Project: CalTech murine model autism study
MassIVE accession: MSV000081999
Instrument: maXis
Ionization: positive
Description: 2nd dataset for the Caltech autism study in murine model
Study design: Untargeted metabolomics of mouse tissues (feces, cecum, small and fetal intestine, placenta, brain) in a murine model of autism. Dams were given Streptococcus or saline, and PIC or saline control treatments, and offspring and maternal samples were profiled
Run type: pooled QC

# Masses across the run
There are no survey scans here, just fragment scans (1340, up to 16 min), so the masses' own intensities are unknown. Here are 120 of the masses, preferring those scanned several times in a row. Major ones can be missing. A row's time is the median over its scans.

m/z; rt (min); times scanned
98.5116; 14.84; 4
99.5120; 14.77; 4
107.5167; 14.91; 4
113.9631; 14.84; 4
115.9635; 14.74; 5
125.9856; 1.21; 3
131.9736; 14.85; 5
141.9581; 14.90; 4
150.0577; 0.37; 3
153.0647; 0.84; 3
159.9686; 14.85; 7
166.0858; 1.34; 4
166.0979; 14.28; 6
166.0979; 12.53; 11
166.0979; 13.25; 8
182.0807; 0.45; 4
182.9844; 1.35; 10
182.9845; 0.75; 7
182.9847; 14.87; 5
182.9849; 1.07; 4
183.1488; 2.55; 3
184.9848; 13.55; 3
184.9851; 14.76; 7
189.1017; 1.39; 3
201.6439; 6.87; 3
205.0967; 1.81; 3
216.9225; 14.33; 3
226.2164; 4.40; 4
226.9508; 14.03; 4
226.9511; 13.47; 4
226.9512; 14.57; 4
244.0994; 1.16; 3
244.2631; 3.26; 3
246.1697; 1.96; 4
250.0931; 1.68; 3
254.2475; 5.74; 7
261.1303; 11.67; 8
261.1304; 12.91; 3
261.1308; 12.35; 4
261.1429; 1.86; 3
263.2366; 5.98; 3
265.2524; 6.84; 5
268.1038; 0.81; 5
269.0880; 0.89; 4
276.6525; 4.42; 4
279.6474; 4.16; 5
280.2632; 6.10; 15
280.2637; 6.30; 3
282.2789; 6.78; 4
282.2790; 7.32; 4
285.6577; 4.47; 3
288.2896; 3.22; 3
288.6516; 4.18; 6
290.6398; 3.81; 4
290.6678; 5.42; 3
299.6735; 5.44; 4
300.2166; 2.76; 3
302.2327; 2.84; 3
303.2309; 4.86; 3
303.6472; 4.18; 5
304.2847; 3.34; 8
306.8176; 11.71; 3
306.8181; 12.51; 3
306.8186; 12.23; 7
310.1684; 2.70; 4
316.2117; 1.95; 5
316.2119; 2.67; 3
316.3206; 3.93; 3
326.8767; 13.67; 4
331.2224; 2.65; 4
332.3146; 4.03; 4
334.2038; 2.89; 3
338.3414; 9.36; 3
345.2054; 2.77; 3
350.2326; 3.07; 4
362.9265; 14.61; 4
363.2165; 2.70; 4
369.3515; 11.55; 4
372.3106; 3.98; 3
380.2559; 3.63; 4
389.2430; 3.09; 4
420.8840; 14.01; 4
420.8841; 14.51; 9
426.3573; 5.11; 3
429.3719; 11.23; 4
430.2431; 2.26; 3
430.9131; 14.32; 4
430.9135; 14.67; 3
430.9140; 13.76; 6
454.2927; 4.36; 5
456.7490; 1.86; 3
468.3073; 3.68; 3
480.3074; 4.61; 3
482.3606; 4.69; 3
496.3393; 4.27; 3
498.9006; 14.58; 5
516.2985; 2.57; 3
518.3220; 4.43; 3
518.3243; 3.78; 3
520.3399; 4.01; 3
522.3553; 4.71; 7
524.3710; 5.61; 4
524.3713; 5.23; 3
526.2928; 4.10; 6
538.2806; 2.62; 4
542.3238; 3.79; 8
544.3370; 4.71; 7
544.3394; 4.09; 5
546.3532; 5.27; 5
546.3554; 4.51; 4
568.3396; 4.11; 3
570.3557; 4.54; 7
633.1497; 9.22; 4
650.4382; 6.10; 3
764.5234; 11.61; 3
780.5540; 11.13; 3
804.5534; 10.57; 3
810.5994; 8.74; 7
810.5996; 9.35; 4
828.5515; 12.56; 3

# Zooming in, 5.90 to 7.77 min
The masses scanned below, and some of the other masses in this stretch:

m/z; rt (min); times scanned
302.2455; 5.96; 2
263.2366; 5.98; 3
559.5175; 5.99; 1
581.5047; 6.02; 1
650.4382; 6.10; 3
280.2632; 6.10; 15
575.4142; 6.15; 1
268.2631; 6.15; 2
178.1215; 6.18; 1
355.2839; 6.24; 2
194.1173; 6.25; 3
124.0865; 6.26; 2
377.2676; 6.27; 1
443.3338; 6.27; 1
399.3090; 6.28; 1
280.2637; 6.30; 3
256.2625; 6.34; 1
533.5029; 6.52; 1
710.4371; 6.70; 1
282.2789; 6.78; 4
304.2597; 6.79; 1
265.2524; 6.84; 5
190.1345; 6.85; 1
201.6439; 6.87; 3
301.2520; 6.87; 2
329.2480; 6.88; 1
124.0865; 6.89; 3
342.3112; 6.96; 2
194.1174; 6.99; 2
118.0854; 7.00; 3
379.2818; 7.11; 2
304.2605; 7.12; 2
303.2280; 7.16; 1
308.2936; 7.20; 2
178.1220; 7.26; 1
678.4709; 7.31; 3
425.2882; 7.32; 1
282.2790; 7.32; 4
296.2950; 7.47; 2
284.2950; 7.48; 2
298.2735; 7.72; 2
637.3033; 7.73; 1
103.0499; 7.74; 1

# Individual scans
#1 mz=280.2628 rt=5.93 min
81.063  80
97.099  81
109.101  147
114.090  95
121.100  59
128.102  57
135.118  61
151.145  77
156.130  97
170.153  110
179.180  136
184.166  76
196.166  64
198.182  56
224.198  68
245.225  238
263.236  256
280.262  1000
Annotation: Tentatively the lipid FA 18:2 amide (C18H33NO, [M+H]+).

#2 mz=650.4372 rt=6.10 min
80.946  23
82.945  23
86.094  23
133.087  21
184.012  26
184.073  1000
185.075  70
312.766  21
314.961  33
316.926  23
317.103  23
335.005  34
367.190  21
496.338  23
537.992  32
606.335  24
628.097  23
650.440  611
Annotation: Likely formula C33H64NO9P ([M+H]+, ion C33H65NO9P+). Estimated probability 0.83.
Annotated peaks: 184.073 = C5H15NO4P+; 650.440 = C33H65NO9P+ (precursor)

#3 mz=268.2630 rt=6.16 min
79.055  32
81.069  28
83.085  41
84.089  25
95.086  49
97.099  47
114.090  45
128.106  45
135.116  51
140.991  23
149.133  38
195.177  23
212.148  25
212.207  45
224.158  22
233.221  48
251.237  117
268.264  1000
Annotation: Tentatively the lipid FA 17:1 amide (C17H33NO, [M+H]+).

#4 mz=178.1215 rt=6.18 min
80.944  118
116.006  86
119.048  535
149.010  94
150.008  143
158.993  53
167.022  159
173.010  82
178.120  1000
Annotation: Tentative formulas, best first: C11H16NO+ 0.09. Losses from the precursor: C3H9N to 119.048.

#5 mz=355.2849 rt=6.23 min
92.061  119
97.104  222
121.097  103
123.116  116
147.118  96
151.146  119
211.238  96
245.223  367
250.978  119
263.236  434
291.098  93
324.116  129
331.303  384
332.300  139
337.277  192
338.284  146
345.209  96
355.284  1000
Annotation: Likely the lipid MG 18:2 (C21H38O4, [M+H]+).

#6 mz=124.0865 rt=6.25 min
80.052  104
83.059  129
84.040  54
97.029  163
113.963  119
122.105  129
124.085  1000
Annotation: Tentative composition C6H10N3+. This scan alone may not settle the call.

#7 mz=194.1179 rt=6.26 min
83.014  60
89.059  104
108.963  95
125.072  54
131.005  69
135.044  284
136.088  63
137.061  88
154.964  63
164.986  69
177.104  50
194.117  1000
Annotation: Tentative composition C11H16NO2+.

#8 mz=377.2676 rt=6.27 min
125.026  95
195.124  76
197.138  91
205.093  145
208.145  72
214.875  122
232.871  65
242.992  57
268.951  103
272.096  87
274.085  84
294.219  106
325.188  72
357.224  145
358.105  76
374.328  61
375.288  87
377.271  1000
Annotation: Comes out with scan 5, and the two masses fit one molecule, C21H38O4, as [M+H]+ there and [M+Na]+ here. Going by this scan only: The ion is C23H37O4+. This scan alone may not settle the call.

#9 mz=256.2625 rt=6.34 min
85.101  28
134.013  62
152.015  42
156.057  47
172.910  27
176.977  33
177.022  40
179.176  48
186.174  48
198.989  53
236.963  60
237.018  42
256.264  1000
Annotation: Tentative composition C16H34NO+. This scan alone may not settle the call.

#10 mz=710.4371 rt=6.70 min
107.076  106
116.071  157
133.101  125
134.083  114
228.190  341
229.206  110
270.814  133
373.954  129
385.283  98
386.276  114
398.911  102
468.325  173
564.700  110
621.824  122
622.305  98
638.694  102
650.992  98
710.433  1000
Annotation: By mass alone: 133.101 C10H13+, 116.071 C5H10NO2+.

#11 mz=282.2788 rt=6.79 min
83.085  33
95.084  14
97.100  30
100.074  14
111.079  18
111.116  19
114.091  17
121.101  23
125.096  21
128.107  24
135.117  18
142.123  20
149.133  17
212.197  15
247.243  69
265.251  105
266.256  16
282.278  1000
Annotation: Tentatively the lipid FA 18:1 amide (C18H35NO, [M+H]+). Estimated probability 0.56.
Annotated peaks: 83.085 = C6H11+; 95.084 = C7H11+; 97.100 = C7H13+; 100.074 = C5H10NO+; 111.116 = C8H15+; 114.091 = C6H12NO+; 121.101 = C9H13+; 125.096 = C8H13O+; 128.107 = C7H14NO+; 135.117 = C10H15+; 142.123 = C8H16NO+; 149.133 = C11H17+; 247.243 = C18H31+; 265.251 = C18H33O+; 282.278 = C18H36NO+ (precursor)

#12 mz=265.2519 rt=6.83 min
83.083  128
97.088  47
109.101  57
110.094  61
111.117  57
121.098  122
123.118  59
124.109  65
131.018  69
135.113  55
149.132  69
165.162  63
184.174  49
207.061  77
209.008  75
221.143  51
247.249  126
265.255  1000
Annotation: Elutes with scan 11, and the two masses fit one molecule, C18H35NO, as [M+H]+ there and [M+H-NH3]+ here. From this scan alone: By mass alone: 123.118 C9H15+, 111.117 C8H15+, 109.101 C8H13+.

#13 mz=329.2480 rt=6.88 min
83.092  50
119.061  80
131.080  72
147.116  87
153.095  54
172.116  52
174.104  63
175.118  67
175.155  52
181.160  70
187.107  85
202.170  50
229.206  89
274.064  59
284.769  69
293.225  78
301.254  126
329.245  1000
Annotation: Tentative composition C22H33O2+.

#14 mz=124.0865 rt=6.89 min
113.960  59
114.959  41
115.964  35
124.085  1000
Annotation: Tentative composition C6H10N3+.

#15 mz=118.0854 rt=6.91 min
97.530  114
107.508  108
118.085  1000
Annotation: Tentative composition C5H12NO2+. This scan alone may not settle the call.

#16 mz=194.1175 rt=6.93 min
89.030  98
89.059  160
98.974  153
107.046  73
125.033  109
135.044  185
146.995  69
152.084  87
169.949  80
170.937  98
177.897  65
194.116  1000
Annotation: Tentative composition C11H16NO2+.

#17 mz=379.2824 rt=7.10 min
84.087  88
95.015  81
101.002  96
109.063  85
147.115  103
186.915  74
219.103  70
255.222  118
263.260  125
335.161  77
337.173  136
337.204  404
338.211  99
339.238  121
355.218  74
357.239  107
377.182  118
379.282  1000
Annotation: The ion is C21H40NaO4+. Another ion of the same compound would help confirm this.

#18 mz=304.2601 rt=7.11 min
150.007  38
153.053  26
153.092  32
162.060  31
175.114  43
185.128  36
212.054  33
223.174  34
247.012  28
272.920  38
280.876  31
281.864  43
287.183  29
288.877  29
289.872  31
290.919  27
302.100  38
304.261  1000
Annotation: The ion is C18H35NNaO+. Another ion of the same compound would help confirm this.

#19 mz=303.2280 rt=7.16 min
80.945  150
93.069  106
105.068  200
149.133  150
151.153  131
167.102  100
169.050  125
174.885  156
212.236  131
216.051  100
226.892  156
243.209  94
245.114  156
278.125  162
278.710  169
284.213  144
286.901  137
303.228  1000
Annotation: Tentative composition C18H32NaO2+. This scan alone may not settle the call.

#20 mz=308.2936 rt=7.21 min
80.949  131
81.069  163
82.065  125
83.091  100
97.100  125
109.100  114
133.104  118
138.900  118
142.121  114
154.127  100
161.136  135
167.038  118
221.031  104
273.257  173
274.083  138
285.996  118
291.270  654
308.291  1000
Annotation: Tentative composition C20H38NO+.

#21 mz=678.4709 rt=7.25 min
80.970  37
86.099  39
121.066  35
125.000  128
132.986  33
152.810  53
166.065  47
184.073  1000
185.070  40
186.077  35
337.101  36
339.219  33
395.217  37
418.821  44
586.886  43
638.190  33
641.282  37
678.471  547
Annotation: Tentative composition C35H69NO9P+. Estimated probability 0.59. Likely class: Glycerophospholipids.
Annotated peaks: 125.000 = C2H6O4P+; 166.065 = C12H8N+; 184.073 = C5H15NO4P+; 678.471 = C35H69NO9P+ (precursor)

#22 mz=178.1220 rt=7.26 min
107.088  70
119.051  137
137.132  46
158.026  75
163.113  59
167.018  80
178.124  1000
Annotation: The ion is C11H16NO+. This scan alone may not settle the call.

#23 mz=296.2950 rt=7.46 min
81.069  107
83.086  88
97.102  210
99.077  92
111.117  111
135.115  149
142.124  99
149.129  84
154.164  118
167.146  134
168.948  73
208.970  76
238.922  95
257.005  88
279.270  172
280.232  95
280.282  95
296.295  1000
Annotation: Likely formula C19H37NO ([M+H]+, ion C19H38NO+).

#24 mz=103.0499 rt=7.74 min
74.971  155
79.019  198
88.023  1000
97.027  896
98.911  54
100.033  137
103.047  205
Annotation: Tentative composition C3H7N2O2+. This scan alone may not settle the call. Some main peaks are unassigned, so the spectrum may be mixed.

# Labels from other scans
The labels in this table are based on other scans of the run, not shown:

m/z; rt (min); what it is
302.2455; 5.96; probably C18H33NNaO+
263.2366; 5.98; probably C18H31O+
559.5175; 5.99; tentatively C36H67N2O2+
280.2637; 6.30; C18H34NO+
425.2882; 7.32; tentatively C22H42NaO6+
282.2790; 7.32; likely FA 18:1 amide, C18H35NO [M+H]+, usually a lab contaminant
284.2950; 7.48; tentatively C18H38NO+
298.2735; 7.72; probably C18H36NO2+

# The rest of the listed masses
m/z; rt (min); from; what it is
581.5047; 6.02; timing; probably [2M+Na]+ of the molecule that gives 280.2632 (tentatively FA 18:2 amide)
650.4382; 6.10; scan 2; probably C33H64NO9P [M+H]+
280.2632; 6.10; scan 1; tentatively FA 18:2 amide, C18H33NO [M+H]+
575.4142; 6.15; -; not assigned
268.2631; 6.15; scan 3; tentatively FA 17:1 amide, C17H33NO [M+H]+, usually a lab contaminant
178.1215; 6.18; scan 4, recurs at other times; not assigned (perhaps background, or a peak's tail)
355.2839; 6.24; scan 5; likely MG 18:2, C21H38O4 [M+H]+
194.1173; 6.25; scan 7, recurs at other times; tentatively C11H16NO2+ (perhaps background, or a peak's tail)
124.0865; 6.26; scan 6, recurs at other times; tentatively C6H10N3+ (perhaps background, or a peak's tail)
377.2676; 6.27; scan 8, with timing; probably C23H37O4+, though it may just be [M+Na]+ of the molecule that gives 355.2839 (likely MG 18:2)
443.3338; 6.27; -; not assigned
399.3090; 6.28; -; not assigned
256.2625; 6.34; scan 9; tentatively C16H34NO+
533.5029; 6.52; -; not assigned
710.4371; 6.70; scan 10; not assigned
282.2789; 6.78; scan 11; tentatively FA 18:1 amide, C18H35NO [M+H]+, usually a lab contaminant
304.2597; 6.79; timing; probably [M+Na]+ of the molecule that gives 282.2789 (tentatively FA 18:1 amide), usually a lab contaminant
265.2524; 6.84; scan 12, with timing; probably [M+H-NH3]+ of the molecule that gives 282.2789 (tentatively FA 18:1 amide), usually a lab contaminant
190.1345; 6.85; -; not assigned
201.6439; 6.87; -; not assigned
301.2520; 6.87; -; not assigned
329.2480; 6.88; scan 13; tentatively C22H33O2+
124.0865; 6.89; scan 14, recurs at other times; tentatively C6H10N3+ (perhaps background, or a peak's tail)
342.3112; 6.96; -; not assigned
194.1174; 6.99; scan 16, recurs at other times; tentatively C11H16NO2+ (perhaps background, or a peak's tail)
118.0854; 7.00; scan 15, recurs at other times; tentatively C5H12NO2+ (perhaps background, or a peak's tail)
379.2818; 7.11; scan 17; probably C21H40NaO4+
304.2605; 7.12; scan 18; probably C18H35NNaO+
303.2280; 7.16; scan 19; tentatively C18H32NaO2+
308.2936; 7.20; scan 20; tentatively C20H38NO+
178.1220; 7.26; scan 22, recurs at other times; probably C11H16NO+ (perhaps background, or a peak's tail)
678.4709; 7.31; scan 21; tentatively C35H69NO9P+
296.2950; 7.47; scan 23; probably C19H37NO [M+H]+
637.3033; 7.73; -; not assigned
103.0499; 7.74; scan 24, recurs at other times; tentatively C3H7N2O2+ (the spectrum may be mixed) (perhaps background, or a peak's tail)

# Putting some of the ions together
- At 6.10 min, 2 masses probably come from one molecule, tentatively FA 18:2 amide (C18H33NO): 280.2632 [M+H]+ and 581.5047 [2M+Na]+.
- At 6.78 min, 3 masses probably come from one molecule, tentatively FA 18:1 amide (C18H35NO), usually a lab contaminant: 282.2789 [M+H]+, 304.2597 [M+Na]+ and 265.2524 [M+H-NH3]+.